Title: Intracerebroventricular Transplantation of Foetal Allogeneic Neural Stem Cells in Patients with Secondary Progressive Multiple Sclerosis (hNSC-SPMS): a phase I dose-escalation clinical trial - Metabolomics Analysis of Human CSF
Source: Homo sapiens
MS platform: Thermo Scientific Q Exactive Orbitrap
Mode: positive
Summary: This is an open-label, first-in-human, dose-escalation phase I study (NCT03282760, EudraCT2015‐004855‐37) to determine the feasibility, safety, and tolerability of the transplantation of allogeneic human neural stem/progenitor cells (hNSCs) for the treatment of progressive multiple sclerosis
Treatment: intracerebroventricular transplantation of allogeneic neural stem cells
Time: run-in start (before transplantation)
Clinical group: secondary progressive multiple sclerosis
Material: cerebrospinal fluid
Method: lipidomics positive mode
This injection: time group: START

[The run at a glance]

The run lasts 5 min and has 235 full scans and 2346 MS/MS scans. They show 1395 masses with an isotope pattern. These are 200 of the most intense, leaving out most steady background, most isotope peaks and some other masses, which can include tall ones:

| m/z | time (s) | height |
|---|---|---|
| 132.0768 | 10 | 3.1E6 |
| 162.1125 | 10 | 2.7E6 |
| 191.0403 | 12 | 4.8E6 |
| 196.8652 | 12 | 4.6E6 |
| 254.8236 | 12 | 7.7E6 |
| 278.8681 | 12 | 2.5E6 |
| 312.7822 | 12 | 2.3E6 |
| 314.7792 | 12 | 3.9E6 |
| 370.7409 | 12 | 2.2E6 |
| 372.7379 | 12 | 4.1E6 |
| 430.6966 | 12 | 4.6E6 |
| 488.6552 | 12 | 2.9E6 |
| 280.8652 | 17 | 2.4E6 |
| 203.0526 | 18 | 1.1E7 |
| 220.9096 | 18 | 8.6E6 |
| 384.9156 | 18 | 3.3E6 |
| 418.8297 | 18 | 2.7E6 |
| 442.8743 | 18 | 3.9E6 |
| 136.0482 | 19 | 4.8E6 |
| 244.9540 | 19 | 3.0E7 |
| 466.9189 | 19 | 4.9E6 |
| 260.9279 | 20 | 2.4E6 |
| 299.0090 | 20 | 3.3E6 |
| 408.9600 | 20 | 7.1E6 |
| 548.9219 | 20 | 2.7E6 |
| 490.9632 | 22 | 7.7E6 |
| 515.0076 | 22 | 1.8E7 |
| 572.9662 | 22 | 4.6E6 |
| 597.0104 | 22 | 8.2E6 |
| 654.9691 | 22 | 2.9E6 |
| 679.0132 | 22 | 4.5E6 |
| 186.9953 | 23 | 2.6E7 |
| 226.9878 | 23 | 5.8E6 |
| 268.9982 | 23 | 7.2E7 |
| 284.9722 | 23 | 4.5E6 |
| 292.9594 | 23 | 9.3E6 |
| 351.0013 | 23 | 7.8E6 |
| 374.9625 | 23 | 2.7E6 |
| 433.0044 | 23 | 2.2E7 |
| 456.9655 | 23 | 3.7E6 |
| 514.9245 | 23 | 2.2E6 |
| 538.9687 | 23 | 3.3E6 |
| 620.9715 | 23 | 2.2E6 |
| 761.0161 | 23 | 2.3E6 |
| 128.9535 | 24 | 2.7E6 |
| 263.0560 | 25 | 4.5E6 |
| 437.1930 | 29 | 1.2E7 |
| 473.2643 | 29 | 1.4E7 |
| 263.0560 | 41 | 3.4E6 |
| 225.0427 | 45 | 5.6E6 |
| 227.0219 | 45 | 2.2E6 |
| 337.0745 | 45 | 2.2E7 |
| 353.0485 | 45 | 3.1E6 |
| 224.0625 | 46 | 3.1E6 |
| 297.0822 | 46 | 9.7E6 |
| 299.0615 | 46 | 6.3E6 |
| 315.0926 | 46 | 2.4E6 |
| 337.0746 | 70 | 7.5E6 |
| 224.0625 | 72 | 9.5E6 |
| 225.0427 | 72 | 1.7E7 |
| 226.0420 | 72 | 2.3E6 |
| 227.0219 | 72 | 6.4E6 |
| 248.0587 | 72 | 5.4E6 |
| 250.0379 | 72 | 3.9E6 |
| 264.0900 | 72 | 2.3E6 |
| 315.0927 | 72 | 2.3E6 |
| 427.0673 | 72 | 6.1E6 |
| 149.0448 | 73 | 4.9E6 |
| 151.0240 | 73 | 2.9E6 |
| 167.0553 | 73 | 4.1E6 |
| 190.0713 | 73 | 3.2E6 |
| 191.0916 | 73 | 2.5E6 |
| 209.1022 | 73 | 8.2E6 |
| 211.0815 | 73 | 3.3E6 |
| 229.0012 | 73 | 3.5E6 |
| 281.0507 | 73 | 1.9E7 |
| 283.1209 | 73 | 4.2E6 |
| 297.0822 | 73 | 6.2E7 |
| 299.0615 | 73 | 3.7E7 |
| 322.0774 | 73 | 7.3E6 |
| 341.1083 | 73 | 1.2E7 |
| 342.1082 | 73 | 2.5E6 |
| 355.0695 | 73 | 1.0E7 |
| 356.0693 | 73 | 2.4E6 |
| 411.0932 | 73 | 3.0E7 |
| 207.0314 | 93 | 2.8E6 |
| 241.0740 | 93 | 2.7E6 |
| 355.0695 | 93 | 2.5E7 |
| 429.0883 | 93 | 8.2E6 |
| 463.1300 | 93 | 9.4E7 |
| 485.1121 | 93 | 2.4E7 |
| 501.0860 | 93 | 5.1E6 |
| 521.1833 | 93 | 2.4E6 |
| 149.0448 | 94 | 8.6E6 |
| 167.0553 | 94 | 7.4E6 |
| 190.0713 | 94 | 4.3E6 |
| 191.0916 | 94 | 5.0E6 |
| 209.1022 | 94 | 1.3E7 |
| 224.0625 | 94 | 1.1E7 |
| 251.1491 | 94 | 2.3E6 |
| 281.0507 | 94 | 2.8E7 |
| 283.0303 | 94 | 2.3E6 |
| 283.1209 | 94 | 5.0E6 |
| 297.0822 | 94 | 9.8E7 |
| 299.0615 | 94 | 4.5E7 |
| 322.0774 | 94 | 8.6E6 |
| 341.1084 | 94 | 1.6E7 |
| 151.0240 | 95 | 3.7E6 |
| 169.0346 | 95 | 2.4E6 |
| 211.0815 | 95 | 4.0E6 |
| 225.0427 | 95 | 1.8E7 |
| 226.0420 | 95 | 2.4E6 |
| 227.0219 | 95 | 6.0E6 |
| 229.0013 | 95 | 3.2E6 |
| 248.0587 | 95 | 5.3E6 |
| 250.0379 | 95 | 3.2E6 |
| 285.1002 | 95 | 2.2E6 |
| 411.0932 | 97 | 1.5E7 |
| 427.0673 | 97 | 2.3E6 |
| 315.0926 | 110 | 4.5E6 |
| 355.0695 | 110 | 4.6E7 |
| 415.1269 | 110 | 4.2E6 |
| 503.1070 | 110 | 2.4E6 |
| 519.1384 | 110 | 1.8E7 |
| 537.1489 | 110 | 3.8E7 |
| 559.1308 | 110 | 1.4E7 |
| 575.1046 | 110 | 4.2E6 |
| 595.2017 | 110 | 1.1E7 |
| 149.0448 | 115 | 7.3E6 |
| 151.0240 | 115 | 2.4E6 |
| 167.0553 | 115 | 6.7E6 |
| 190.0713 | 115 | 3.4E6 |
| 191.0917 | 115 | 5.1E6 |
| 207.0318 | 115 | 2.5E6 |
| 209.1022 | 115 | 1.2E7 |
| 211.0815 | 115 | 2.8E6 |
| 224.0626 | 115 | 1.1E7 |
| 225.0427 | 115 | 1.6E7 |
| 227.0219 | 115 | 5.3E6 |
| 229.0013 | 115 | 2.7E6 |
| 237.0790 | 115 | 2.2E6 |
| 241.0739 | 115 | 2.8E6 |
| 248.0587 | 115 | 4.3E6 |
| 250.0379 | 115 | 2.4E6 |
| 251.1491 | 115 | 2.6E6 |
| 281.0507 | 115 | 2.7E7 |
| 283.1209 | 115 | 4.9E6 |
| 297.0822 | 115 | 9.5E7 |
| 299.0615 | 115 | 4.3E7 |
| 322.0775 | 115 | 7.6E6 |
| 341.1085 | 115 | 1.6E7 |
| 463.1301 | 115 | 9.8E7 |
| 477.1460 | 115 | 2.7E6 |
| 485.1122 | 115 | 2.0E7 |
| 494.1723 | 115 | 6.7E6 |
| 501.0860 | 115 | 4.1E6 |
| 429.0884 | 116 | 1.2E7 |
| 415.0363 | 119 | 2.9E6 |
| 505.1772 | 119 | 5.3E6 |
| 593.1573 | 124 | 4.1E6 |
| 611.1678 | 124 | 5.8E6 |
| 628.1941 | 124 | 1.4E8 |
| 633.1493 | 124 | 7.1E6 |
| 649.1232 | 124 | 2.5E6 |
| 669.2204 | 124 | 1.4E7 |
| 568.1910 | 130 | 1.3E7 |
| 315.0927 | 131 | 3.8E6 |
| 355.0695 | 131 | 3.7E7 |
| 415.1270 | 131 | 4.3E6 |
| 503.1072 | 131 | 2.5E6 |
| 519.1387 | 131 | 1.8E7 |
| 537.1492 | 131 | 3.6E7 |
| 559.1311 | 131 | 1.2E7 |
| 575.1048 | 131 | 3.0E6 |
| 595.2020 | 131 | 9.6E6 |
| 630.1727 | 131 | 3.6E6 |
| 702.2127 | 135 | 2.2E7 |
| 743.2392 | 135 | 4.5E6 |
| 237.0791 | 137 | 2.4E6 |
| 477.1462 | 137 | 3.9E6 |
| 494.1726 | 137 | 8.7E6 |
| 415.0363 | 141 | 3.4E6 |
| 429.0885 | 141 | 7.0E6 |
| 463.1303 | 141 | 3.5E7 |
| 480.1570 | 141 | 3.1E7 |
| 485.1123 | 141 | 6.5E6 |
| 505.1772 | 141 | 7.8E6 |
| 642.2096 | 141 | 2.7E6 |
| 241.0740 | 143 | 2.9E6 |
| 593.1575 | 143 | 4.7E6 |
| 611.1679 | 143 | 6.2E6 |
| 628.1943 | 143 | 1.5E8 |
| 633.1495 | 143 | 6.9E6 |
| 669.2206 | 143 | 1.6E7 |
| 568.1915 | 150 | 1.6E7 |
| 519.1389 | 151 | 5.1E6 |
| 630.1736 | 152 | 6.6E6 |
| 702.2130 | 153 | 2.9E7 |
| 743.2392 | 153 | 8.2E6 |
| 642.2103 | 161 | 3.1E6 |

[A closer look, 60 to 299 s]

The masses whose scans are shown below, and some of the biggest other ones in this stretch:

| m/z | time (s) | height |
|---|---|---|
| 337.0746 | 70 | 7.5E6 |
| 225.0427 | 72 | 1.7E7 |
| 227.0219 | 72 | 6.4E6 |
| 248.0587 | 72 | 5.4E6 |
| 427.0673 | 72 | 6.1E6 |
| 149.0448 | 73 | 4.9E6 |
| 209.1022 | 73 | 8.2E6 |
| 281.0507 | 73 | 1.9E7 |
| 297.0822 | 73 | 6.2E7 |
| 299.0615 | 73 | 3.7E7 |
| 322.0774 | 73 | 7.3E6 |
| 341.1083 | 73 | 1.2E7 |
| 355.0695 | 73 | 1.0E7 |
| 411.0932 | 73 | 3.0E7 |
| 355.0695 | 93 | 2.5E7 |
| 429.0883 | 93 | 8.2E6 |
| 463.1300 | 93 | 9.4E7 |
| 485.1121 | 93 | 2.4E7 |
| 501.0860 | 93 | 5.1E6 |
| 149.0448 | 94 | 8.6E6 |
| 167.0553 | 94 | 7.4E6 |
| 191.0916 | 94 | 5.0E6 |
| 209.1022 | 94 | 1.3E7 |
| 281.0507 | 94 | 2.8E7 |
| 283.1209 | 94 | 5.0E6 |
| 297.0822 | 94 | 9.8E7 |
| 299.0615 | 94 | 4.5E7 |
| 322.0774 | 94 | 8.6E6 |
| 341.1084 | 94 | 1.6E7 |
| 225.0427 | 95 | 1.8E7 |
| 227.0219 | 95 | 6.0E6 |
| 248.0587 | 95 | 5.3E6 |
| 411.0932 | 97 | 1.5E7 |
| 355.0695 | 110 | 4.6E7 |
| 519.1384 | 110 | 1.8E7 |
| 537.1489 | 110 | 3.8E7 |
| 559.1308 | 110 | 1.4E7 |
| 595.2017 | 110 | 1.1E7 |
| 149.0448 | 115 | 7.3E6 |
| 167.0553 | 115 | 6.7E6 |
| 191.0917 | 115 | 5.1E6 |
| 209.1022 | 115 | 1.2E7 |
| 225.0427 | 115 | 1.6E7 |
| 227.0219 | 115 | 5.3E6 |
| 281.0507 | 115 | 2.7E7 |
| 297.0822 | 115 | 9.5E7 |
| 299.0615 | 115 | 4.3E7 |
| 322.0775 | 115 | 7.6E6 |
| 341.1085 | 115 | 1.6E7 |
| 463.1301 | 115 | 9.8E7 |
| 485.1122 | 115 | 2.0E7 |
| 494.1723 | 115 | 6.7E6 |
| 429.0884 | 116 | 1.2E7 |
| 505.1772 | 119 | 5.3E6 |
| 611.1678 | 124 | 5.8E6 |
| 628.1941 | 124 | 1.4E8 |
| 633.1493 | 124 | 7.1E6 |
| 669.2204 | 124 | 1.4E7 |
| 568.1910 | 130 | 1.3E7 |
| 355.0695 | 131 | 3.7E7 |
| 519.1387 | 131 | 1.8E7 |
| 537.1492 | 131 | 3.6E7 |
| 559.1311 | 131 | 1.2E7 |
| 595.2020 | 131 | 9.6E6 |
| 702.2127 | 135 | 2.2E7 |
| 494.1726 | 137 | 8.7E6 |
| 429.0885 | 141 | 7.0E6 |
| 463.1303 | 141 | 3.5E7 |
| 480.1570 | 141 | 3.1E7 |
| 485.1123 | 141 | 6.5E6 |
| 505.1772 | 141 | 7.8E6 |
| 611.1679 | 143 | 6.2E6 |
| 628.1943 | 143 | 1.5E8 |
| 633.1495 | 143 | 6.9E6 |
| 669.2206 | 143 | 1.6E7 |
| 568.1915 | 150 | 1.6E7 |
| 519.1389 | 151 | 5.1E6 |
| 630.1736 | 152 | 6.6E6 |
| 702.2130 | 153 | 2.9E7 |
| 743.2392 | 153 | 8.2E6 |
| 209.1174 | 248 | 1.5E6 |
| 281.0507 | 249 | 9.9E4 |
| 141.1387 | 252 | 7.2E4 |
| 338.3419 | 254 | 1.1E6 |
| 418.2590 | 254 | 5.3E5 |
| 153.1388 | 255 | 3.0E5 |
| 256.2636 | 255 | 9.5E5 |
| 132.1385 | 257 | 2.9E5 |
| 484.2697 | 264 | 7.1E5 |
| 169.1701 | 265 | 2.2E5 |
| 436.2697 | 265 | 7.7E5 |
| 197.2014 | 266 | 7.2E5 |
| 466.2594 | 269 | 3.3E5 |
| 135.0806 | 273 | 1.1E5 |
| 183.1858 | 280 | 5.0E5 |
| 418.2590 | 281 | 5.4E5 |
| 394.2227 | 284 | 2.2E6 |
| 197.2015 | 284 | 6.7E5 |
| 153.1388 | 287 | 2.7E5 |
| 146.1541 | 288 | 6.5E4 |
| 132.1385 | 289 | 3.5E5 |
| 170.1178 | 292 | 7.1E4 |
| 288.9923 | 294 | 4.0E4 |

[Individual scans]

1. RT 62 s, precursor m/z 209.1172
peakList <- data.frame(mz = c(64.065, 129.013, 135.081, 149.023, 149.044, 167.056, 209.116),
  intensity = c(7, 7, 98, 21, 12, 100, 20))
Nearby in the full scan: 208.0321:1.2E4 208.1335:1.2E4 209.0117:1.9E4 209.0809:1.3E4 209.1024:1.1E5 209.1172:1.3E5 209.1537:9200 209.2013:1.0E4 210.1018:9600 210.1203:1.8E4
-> Composition C12H17O3+; not identified further. Possibly formed in the source. Some main peaks are unassigned, so the spectrum may be mixed. The spectrum may be mixed.

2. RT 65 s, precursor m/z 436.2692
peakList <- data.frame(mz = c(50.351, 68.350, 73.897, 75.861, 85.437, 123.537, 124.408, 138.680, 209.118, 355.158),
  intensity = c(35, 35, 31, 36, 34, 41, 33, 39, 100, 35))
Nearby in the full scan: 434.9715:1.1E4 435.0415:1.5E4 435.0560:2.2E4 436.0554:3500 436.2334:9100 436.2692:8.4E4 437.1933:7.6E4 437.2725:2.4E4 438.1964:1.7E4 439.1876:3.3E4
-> Best ion formula, uncertain: C24H38NO6+. Some main peaks are unassigned, so the spectrum may be mixed.

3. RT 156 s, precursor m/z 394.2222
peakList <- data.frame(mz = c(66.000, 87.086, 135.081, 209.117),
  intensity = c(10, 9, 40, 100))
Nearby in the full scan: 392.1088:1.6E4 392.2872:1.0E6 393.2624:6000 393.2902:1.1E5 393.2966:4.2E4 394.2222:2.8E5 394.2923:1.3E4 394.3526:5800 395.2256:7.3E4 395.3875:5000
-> C21H28O6, seen as [M+NH4]+; assigned to Bisphenol A bis(2,3-dihydroxypropyl) ether, CC(C)(c1ccc(OCC(O)CO)cc1)c1ccc(OCC(O)CO)cc1. Likely class: Benzene and substituted derivatives.
Structure candidates for C21H28O6 [M+NH4]+, most likely first:
  Bisphenol A bis(2,3-dihydroxypropyl) ether, CC(C)(c1ccc(OCC(O)CO)cc1)c1ccc(OCC(O)CO)cc1, p=90%
  not listed, p=10%
Peak formulas, by exact mass:
  135.081 C9H11O+
  209.117 C12H17O3+

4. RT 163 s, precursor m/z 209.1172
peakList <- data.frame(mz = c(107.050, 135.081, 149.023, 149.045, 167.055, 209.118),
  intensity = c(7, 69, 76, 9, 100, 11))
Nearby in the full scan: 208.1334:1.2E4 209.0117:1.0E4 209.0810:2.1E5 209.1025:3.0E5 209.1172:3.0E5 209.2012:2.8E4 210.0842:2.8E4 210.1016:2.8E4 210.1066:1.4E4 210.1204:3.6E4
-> Best ion formula, uncertain: C12H17O3+. Possibly formed in the source. Some main peaks are unassigned, so the spectrum may be mixed. The spectrum may be mixed.

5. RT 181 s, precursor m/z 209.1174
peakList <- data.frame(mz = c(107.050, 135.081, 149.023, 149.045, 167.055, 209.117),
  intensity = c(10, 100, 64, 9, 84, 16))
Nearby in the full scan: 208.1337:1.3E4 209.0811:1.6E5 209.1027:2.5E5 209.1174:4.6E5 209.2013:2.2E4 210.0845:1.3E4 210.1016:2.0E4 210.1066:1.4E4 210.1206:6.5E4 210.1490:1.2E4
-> Composition C12H17O3+; not identified further. Possibly formed in the source. Some main peaks are unassigned, so the spectrum may be mixed.

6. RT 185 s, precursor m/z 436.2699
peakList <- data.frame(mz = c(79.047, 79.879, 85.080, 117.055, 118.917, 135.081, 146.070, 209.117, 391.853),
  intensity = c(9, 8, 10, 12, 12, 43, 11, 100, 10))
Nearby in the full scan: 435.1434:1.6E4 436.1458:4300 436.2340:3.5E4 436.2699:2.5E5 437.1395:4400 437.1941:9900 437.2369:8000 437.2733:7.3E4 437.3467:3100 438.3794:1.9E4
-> Likely CC(C)OCC(O)COc1ccc(C(C)(C)c2ccc(OCC(O)CO)cc2)cc1 (C24H34O6, [M+NH4]+). Likely class: Benzene and substituted derivatives.
Structure candidates for C24H34O6 [M+NH4]+, most likely first:
  CC(C)OCC(O)COc1ccc(C(C)(C)c2ccc(OCC(O)CO)cc2)cc1, p=76%
  not listed, p=24%
Peak formulas, by exact mass:
  117.055 C5H9O3+
  135.081 C9H11O+
  209.117 C12H17O3+

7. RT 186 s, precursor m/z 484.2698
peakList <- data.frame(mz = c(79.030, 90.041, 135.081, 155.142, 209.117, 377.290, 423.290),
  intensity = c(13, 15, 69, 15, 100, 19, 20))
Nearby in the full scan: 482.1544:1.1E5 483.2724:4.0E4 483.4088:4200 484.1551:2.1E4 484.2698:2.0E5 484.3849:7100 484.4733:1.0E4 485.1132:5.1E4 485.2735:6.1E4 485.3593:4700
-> Best ion formula, uncertain: C28H38NO6+. This ion alone may not settle the call.
Peak formulas, by exact mass:
  135.081 C9H11O+
  209.117 C12H17O3+

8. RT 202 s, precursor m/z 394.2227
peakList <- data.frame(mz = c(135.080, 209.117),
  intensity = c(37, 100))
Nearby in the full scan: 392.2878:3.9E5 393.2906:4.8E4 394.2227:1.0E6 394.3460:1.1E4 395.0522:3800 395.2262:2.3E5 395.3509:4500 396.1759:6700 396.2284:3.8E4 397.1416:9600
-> Likely Bisphenol A bis(2,3-dihydroxypropyl) ether, CC(C)(c1ccc(OCC(O)CO)cc1)c1ccc(OCC(O)CO)cc1 (C21H28O6, [M+NH4]+).
Structure candidates for C21H28O6 [M+NH4]+, most likely first:
  Bisphenol A bis(2,3-dihydroxypropyl) ether, CC(C)(c1ccc(OCC(O)CO)cc1)c1ccc(OCC(O)CO)cc1, p=84%
  not listed, p=16%
Peak formulas, by exact mass:
  135.080 C9H11O+
  209.117 C12H17O3+

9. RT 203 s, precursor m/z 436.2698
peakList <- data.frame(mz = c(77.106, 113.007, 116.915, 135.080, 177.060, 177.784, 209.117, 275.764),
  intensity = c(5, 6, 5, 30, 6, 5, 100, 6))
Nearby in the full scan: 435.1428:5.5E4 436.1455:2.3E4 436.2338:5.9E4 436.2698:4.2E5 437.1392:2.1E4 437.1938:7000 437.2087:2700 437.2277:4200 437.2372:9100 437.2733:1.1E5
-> Best ion formula, uncertain: C24H38NO6+.
Peak formulas, by exact mass:
  135.080 C9H11O+
  209.117 C12H17O3+

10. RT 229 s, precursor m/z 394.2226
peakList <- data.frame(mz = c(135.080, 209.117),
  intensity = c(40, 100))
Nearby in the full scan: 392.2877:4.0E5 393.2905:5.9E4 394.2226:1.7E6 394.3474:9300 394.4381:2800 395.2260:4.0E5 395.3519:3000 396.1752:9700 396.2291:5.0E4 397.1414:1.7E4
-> [M+NH4]+ of C21H28O6; probably Bisphenol A bis(2,3-dihydroxypropyl) ether, CC(C)(c1ccc(OCC(O)CO)cc1)c1ccc(OCC(O)CO)cc1 or a near isomer.
Structure candidates for C21H28O6 [M+NH4]+, most likely first:
  Bisphenol A bis(2,3-dihydroxypropyl) ether, CC(C)(c1ccc(OCC(O)CO)cc1)c1ccc(OCC(O)CO)cc1, p=24%
  not listed, p=76%
Peak formulas, by exact mass:
  135.080 C9H11O+
  209.117 C12H17O3+

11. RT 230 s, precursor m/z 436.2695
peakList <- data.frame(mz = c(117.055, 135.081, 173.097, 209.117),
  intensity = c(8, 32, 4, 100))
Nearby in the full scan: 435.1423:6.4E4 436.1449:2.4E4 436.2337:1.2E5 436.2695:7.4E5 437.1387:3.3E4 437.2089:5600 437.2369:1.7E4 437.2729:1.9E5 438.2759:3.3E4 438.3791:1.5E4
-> Likely CC(C)OCC(O)COc1ccc(C(C)(C)c2ccc(OCC(O)CO)cc2)cc1 (C24H34O6, [M+NH4]+).
Structure candidates for C24H34O6 [M+NH4]+, most likely first:
  CC(C)OCC(O)COc1ccc(C(C)(C)c2ccc(OCC(O)CO)cc2)cc1, p=78%
  not listed, p=22%
Peak formulas, by exact mass:
  117.055 C5H9O3+
  135.081 C9H11O+
  173.097 C12H13O+
  209.117 C12H17O3+

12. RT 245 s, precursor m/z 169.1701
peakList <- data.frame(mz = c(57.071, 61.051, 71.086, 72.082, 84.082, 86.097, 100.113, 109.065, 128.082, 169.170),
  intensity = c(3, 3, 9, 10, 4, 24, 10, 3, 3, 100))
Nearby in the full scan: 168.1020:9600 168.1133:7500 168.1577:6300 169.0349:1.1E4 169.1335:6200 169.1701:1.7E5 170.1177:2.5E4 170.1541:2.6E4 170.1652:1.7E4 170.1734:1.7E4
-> Composition C10H21N2+; not identified further.
Peak formulas, by exact mass:
  57.071 C4H9+
  71.086 C5H11+
  72.082 C4H10N+
  84.082 C5H10N+
  86.097 C5H12N+
  100.113 C6H14N+
  169.170 precursor

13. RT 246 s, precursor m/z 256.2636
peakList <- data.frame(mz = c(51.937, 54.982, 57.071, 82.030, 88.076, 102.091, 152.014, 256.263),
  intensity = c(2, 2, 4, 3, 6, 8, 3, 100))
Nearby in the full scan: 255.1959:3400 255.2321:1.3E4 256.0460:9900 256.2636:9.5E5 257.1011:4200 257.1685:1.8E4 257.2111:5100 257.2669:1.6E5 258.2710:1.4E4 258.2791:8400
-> Composition C16H34NO+; not identified further.
Structure candidates for C16H33NO [M+H]+, most likely first:
  4-Dodecylmorpholine, CCCCCCCCCCCCN1CCOCC1, p=28%
  Palmitamide, CCCCCCCCCCCCCCCC(N)=O, p=14%
  not listed, p=58%
Peak formulas, by exact mass:
  57.071 C4H9+
  88.076 C4H10NO+
  102.091 C5H12NO+
  256.263 precursor

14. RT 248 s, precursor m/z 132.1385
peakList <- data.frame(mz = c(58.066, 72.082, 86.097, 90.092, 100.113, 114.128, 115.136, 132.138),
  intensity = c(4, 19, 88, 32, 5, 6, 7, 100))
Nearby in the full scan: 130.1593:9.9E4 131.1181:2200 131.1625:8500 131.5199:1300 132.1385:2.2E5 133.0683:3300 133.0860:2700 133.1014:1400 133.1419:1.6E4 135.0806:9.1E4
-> Composition C7H18NO+; not identified further.
Peak formulas, by exact mass:
  58.066 C3H8N+
  72.082 C4H10N+
  86.097 C5H12N+
  90.092 C4H12NO+
  100.113 C6H14N+
  114.128 C7H16N+
  132.138 precursor

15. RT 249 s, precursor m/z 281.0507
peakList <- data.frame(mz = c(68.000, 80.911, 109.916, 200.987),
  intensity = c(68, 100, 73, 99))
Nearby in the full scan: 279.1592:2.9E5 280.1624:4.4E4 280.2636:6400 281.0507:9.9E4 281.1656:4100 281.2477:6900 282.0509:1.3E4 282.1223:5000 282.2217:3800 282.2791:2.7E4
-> Reads as inorganic or metal-containing ion.

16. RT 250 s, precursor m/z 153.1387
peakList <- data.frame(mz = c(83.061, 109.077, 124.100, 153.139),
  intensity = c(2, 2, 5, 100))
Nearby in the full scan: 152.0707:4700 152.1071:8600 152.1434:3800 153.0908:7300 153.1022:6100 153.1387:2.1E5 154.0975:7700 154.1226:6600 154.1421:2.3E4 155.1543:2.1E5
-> Composition C9H17N2+; not identified further.
Peak formulas, by exact mass:
  83.061 C4H7N2+
  109.077 C6H9N2+
  153.139 precursor

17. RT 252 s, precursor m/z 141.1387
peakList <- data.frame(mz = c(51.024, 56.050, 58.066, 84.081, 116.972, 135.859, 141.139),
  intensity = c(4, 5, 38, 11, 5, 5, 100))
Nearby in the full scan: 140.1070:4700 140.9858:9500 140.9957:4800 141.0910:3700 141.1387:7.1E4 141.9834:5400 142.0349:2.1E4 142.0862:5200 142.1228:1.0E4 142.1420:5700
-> Composition C8H17N2+; not identified further.
Peak formulas, by exact mass:
  51.024 C4H3+
  56.050 C3H6N+
  58.066 C3H8N+
  84.081 C5H10N+
  141.139 precursor

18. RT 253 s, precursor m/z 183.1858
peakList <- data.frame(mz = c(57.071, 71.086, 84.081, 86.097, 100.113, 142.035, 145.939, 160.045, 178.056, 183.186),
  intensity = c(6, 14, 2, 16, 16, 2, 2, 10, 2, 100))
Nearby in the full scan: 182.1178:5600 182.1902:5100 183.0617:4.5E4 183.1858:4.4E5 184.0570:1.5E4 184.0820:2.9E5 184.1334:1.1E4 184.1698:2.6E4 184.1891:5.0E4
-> Composition C11H23N2+; not identified further.
Peak formulas, by exact mass:
  57.071 C4H9+
  71.086 C5H11+
  84.081 C5H10N+
  86.097 C5H12N+
  100.113 C6H14N+
  183.186 precursor

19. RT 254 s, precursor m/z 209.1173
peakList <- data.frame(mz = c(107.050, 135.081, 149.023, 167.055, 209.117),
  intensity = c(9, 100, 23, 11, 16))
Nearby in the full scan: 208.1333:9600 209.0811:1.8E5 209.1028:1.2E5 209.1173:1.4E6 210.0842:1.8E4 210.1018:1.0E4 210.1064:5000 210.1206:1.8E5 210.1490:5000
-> Composition C12H17O3+; not identified further. Possibly formed in the source.
Peak formulas, by exact mass:
  107.050 C7H7O+
  135.081 C9H11O+
  209.117 precursor

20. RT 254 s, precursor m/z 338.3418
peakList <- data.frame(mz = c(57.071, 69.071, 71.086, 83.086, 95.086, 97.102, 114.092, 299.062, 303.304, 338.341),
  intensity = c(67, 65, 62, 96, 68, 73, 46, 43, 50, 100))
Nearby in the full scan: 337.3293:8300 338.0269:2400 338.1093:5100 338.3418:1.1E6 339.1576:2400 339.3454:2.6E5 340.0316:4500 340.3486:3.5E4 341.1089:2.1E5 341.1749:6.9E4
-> Level 3: C22H43NO | [M+H]+ | FA 22:1 amide or isomer.
Peak formulas, by exact mass:
  57.071 C4H9+
  69.071 C5H9+
  71.086 C5H11+
  83.086 C6H11+
  95.086 C7H11+
  97.102 C7H13+
  114.092 C6H12NO+
  338.341 precursor

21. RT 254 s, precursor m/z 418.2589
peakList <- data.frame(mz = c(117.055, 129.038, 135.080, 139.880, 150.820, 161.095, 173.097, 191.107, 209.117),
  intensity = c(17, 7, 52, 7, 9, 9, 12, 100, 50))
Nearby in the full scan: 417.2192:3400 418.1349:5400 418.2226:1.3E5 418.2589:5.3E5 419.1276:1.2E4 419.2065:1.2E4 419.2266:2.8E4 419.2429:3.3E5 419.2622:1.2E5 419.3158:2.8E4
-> Ion C24H36NO5+, likely [M+NH4]+ of C24H32O5; structure open.
Structure candidates for C24H32O5 [M+NH4]+, most likely first:
  CCCOCC(O)COc1ccc(C(C)(C)c2ccc(OCC3CO3)cc2)cc1, p=27%
  CC(C)OCC(O)COc1ccc(C(C)(C)c2ccc(OCC3CO3)cc2)cc1 (in silico), p=16%
  not listed, p=57%
Peak formulas, by exact mass:
  117.055 C5H9O3+
  135.080 C9H11O+
  173.097 C12H13O+
  191.107 C12H15O2+
  209.117 C12H17O3+

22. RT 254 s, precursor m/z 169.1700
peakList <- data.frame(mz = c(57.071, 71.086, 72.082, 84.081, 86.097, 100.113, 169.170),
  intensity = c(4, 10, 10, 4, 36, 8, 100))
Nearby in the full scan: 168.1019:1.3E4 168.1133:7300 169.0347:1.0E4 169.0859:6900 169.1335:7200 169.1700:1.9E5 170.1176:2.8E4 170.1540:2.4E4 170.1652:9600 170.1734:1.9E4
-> Composition C10H21N2+; not identified further.
Peak formulas, by exact mass:
  57.071 C4H9+
  71.086 C5H11+
  72.082 C4H10N+
  84.081 C5H10N+
  86.097 C5H12N+
  100.113 C6H14N+
  169.170 precursor

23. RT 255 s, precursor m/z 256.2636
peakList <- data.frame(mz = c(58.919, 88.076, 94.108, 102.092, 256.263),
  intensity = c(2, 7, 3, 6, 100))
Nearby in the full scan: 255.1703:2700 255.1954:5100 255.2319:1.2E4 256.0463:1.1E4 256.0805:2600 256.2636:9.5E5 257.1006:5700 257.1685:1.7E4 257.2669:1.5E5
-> Composition C16H34NO+; not identified further.
Structure candidates for C16H33NO [M+H]+, most likely first:
  Palmitamide, CCCCCCCCCCCCCCCC(N)=O, p=36%
  not listed, p=64%
Peak formulas, by exact mass:
  88.076 C4H10NO+
  102.092 C5H12NO+
  256.263 precursor

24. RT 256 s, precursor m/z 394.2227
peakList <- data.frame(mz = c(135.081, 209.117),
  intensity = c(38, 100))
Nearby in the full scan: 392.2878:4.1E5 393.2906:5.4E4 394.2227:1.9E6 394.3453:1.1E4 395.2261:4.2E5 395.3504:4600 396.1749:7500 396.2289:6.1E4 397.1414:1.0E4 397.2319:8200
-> C21H28O6, seen as [M+NH4]+; assigned to Bisphenol A bis(2,3-dihydroxypropyl) ether, CC(C)(c1ccc(OCC(O)CO)cc1)c1ccc(OCC(O)CO)cc1. Likely class: Benzene and substituted derivatives.
Structure candidates for C21H28O6 [M+NH4]+, most likely first:
  Bisphenol A bis(2,3-dihydroxypropyl) ether, CC(C)(c1ccc(OCC(O)CO)cc1)c1ccc(OCC(O)CO)cc1, p=93%
  not listed, p=7%
Peak formulas, by exact mass:
  135.081 C9H11O+
  209.117 C12H17O3+

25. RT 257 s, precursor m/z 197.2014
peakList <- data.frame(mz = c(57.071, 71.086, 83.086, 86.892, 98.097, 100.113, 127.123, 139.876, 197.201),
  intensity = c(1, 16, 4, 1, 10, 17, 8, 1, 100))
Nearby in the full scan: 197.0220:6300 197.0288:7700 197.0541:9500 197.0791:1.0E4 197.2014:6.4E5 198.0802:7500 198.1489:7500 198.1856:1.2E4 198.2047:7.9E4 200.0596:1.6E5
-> Composition C12H25N2+; not identified further.
Peak formulas, by exact mass:
  57.071 C4H9+
  71.086 C5H11+
  83.086 C6H11+
  98.097 C6H12N+
  100.113 C6H14N+
  127.123 C7H15N2+
  197.201 precursor

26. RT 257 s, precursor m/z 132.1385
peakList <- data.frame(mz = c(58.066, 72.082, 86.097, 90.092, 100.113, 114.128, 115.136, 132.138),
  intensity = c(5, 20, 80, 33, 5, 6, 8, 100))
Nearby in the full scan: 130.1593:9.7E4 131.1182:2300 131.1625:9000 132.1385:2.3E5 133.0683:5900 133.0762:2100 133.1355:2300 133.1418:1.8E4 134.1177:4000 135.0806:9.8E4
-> Composition C7H18NO+; not identified further. Likely class: Organonitrogen compounds.
Peak formulas, by exact mass:
  58.066 C3H8N+
  72.082 C4H10N+
  86.097 C5H12N+
  90.092 C4H12NO+
  100.113 C6H14N+
  114.128 C7H16N+
  132.138 precursor

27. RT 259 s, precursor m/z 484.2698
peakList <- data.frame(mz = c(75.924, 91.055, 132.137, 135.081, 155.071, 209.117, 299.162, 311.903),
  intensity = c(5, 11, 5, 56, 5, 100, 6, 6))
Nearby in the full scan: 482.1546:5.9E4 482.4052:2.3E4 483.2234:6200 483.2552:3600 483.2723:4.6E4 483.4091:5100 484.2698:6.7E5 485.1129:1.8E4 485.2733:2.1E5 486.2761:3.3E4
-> Ion C28H38NO6+, likely [M+NH4]+ of C28H34O6; structure open. Likely class: Benzene and substituted derivatives.
Structure candidates for C28H34O6 [M+NH4]+, most likely first:
  CC(C)(c1ccc(OCC(O)CO)cc1)c1ccc(OCC(O)COCc2ccccc2)cc1 (in silico), p=22%
  not listed, p=78%
Peak formulas, by exact mass:
  91.055 C7H7+
  135.081 C9H11O+
  155.071 C8H11O3+
  209.117 C12H17O3+

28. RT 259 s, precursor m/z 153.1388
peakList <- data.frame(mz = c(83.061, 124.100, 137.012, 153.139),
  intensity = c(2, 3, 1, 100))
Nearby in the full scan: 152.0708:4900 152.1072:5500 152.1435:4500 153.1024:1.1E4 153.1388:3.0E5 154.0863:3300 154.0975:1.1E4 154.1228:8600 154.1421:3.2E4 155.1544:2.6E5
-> Composition C9H17N2+; not identified further.
Peak formulas, by exact mass:
  83.061 C4H7N2+
  153.139 precursor

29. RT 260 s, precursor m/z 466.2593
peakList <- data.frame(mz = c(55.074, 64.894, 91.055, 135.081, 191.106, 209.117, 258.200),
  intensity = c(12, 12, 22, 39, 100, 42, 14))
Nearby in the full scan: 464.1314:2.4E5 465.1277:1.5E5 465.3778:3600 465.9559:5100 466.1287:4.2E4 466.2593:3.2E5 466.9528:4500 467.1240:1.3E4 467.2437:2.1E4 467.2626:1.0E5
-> Ion C28H36NO5+, likely [M+NH4]+ of C28H32O5; structure open.
Structure candidates for C28H32O5 [M+NH4]+, most likely first:
  CC(C)(c1ccc(OCC(O)COCc2ccccc2)cc1)c1ccc(OCC2CO2)cc1 (in silico), p=19%
  not listed, p=81%
Peak formulas, by exact mass:
  91.055 C7H7+
  135.081 C9H11O+
  191.106 C12H15O2+
  209.117 C12H17O3+
  258.200 C18H26O+•

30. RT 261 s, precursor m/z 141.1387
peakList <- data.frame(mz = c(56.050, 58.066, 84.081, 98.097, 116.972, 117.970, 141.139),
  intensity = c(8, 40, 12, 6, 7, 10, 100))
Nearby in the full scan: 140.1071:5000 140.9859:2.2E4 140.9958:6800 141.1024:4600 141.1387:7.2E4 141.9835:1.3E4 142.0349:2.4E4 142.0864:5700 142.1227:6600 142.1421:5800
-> Composition C8H17N2+; not identified further.
Peak formulas, by exact mass:
  56.050 C3H6N+
  58.066 C3H8N+
  84.081 C5H10N+
  98.097 C6H12N+
  141.139 precursor

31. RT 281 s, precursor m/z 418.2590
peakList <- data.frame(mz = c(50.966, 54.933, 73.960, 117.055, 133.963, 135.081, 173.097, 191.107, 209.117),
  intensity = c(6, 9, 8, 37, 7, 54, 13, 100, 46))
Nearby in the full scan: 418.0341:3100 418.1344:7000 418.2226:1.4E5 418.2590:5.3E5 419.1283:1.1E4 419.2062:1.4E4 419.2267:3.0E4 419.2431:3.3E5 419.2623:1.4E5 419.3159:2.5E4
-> Ion C24H36NO5+, likely [M+NH4]+ of C24H32O5; structure open.
Structure candidates for C24H32O5 [M+NH4]+, most likely first:
  CCCOCC(O)COc1ccc(C(C)(C)c2ccc(OCC3CO3)cc2)cc1, p=27%
  CC(C)OCC(O)COc1ccc(C(C)(C)c2ccc(OCC3CO3)cc2)cc1 (in silico), p=16%
  not listed, p=57%
Peak formulas, by exact mass:
  117.055 C5H9O3+
  135.081 C9H11O+
  173.097 C12H13O+
  191.107 C12H15O2+
  209.117 C12H17O3+

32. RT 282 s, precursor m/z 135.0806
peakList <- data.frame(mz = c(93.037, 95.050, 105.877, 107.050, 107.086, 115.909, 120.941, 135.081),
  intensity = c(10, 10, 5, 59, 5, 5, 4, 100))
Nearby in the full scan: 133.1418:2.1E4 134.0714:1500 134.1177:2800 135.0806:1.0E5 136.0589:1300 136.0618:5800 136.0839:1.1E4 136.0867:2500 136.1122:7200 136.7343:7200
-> Composition C9H11O+; not identified further. Likely class: Phenol ethers.
Peak formulas, by exact mass:
  95.050 C6H7O+
  107.050 C7H7O+
  107.086 C8H11+
  135.081 precursor

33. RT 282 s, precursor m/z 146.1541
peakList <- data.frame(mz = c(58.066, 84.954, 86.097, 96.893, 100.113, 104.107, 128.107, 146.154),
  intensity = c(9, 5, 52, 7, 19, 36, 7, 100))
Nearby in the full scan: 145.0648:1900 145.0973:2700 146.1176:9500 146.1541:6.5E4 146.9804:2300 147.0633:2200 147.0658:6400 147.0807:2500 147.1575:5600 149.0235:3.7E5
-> Ion C8H20NO+, likely [M+H]+ of C8H19NO; structure open. Likely class: Organonitrogen compounds.
Structure candidates for C8H19NO [M+H]+, most likely first:
  N-ethyl-N-propylpropan-1-amine oxide, CCC[N+]([O-])(CC)CCC, p=31%
  CCCC[N+](C)([O-])CCC (in silico), p=6%
  not listed, p=63%
Peak formulas, by exact mass:
  58.066 C3H8N+
  86.097 C5H12N+
  100.113 C6H14N+
  104.107 C5H14NO+
  146.154 precursor

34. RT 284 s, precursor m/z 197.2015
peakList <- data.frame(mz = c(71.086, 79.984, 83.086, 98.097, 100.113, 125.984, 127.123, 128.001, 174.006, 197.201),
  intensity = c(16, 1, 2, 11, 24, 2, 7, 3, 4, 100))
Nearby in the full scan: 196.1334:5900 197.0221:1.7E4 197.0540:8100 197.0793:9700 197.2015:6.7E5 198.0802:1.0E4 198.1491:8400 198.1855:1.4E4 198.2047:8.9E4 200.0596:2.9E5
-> Composition C12H25N2+; not identified further.
Peak formulas, by exact mass:
  71.086 C5H11+
  83.086 C6H11+
  98.097 C6H12N+
  100.113 C6H14N+
  127.123 C7H15N2+
  197.201 precursor

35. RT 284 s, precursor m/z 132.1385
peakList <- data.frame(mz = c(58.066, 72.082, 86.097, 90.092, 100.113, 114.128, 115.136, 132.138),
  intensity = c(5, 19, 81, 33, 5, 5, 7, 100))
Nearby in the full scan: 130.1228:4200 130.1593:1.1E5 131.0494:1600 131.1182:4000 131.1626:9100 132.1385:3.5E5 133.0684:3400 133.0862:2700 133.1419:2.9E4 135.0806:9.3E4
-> Composition C7H18NO+; not identified further.
Peak formulas, by exact mass:
  58.066 C3H8N+
  72.082 C4H10N+
  86.097 C5H12N+
  90.092 C4H12NO+
  100.113 C6H14N+
  114.128 C7H16N+
  132.138 precursor

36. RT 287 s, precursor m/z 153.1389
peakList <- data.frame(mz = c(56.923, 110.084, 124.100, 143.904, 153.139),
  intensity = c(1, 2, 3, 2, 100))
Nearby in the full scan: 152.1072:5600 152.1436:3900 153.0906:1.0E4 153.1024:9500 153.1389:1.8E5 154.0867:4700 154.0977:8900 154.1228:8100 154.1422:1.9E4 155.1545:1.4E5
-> Composition C9H17N2+; not identified further.

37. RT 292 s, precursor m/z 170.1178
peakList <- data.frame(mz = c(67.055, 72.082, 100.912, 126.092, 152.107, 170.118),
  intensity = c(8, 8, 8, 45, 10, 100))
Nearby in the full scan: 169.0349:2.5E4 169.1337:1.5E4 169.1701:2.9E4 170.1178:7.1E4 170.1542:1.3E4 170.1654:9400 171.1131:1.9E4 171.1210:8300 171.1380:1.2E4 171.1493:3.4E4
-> Composition C9H16NO2+; not identified further.
Peak formulas, by exact mass:
  67.055 C5H7+
  72.082 C4H10N+
  126.092 C7H12NO+
  152.107 C9H14NO+
  170.118 precursor

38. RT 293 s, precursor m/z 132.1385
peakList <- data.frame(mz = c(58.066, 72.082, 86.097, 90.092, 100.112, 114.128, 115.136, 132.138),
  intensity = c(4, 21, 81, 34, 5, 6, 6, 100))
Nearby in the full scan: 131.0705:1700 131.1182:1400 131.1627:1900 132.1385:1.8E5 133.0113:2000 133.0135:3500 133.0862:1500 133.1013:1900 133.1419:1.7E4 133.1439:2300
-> Composition C7H18NO+; not identified further.
Peak formulas, by exact mass:
  58.066 C3H8N+
  72.082 C4H10N+
  86.097 C5H12N+
  90.092 C4H12NO+
  100.112 C6H14N+
  114.128 C7H16N+
  132.138 precursor

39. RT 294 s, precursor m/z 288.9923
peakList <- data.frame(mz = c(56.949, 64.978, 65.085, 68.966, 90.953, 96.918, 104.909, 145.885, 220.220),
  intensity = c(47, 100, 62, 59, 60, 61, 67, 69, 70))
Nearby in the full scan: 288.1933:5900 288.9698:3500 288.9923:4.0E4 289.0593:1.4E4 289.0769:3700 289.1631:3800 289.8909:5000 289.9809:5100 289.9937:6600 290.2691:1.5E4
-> Reads as inorganic or metal-containing ion.

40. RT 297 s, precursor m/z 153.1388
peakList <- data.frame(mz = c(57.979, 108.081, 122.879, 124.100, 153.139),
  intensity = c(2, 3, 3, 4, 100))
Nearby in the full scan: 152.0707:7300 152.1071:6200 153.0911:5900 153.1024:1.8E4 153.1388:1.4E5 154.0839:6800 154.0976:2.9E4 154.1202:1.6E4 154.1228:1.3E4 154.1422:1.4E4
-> Composition C9H17N2+; not identified further.
Peak formulas, by exact mass:
  108.081 C7H10N+
  153.139 precursor

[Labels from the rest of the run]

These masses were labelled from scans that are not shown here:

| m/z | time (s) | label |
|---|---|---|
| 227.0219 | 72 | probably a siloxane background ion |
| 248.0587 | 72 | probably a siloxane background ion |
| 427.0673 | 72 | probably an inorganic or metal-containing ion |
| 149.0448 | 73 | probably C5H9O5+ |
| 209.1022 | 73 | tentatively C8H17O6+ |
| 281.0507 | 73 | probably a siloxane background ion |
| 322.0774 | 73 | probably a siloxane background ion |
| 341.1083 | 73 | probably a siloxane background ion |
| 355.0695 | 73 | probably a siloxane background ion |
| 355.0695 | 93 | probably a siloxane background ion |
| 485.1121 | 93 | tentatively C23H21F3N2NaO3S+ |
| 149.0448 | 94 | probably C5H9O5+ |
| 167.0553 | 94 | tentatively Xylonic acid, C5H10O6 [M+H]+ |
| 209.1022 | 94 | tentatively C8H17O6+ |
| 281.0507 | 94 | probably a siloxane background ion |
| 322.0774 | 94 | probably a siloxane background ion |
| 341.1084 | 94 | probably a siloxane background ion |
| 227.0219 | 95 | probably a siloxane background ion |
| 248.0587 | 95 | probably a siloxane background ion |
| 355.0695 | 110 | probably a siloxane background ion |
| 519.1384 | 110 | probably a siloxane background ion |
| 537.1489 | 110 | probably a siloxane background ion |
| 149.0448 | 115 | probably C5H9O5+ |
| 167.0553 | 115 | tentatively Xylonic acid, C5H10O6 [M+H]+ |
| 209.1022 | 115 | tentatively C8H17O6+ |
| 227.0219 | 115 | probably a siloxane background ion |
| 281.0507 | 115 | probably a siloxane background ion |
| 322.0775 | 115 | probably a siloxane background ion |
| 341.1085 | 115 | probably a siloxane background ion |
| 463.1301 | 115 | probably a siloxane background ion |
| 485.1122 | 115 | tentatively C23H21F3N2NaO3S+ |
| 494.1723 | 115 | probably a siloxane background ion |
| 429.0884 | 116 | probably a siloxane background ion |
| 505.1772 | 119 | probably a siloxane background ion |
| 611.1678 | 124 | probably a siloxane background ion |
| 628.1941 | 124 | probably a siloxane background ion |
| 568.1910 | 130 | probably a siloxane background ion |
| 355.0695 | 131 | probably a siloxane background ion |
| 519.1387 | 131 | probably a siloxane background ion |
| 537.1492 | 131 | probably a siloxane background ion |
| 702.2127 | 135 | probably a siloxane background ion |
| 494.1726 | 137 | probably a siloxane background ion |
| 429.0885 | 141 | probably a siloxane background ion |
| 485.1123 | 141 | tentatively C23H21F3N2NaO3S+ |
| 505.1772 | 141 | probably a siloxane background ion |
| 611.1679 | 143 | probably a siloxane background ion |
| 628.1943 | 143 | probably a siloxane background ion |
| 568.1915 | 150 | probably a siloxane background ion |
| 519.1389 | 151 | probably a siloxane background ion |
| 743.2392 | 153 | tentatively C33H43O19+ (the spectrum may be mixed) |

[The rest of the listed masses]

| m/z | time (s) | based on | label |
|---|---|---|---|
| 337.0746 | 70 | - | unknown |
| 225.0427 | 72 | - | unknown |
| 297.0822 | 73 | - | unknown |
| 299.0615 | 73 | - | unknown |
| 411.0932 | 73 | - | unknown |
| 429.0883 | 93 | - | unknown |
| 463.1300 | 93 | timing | probably [M+H]+ of the molecule that gives 485.1121 (tentatively C23H21F3N2O3S) |
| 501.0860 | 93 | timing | probably [M+K]+ of the molecule that gives 485.1121 (tentatively C23H21F3N2O3S) |
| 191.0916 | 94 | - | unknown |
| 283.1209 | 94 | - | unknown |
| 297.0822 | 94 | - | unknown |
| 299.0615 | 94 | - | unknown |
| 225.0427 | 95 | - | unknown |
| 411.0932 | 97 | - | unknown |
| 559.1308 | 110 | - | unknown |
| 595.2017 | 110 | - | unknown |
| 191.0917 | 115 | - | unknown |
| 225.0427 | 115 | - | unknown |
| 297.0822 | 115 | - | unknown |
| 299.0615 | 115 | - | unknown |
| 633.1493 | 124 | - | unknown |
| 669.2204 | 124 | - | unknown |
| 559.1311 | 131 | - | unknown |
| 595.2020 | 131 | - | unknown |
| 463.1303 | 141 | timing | probably [M+H]+ of the molecule that gives 485.1123 (tentatively C23H21F3N2O3S) |
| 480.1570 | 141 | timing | probably [M+NH4]+ of the molecule that gives 485.1123 (tentatively C23H21F3N2O3S) |
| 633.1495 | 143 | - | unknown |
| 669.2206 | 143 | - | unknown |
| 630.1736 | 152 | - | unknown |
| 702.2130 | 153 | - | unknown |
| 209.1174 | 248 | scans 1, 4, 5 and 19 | probably C12H17O3+ (the spectrum may be mixed) |
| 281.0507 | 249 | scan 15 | probably an inorganic or metal-containing ion |
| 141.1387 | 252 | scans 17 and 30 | C8H17N2+ |
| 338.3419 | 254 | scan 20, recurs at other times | tentatively FA 22:1 amide or an isomer, C22H43NO [M+H]+, usually a lab contaminant (perhaps background, or a peak's tail) |
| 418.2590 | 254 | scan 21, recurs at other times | probably C24H32O5 [M+NH4]+ (perhaps background, or a peak's tail) |
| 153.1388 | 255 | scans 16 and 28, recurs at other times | C9H17N2+ (perhaps background, or a peak's tail) |
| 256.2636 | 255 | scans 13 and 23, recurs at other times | C16H34NO+ (perhaps background, or a peak's tail) |
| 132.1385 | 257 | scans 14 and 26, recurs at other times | C7H18NO+ (perhaps background, or a peak's tail) |
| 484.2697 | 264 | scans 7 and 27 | probably C28H34O6 [M+NH4]+ |
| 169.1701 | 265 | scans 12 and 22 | C10H21N2+ |
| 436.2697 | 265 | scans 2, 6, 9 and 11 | likely CC(C)OCC(O)COc1ccc(C(C)(C)c2ccc(OCC(O)CO)cc2)cc1, C24H34O6 [M+NH4]+, usually a lab contaminant |
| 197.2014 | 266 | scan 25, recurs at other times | C12H25N2+ (perhaps background, or a peak's tail) |
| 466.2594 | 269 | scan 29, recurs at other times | probably C28H32O5 [M+NH4]+ (perhaps background, or a peak's tail) |
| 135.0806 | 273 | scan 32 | C9H11O+ |
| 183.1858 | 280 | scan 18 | C11H23N2+ |
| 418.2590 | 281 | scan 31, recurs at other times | probably C24H32O5 [M+NH4]+ (perhaps background, or a peak's tail) |
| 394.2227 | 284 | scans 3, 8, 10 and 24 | Bisphenol A bis(2,3-dihydroxypropyl) ether, C21H28O6 [M+NH4]+, usually a lab contaminant |
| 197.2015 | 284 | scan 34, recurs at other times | C12H25N2+ (perhaps background, or a peak's tail) |
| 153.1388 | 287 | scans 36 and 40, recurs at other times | C9H17N2+ (perhaps background, or a peak's tail) |
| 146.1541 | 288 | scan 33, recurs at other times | probably C8H19NO [M+H]+ (perhaps background, or a peak's tail) |
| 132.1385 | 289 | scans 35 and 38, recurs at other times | C7H18NO+ (perhaps background, or a peak's tail) |
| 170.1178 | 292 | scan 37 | C9H16NO2+ |
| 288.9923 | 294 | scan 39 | probably an inorganic or metal-containing ion |

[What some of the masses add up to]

- At 93 s, 3 masses probably come from one molecule, C23H21F3N2O3S: 485.1121 [M+Na]+, 463.1300 [M+H]+ and 501.0860 [M+K]+.
- At 141 s, 3 masses probably come from one molecule, C23H21F3N2O3S: 485.1123 [M+Na]+, 463.1303 [M+H]+ and 480.1570 [M+NH4]+.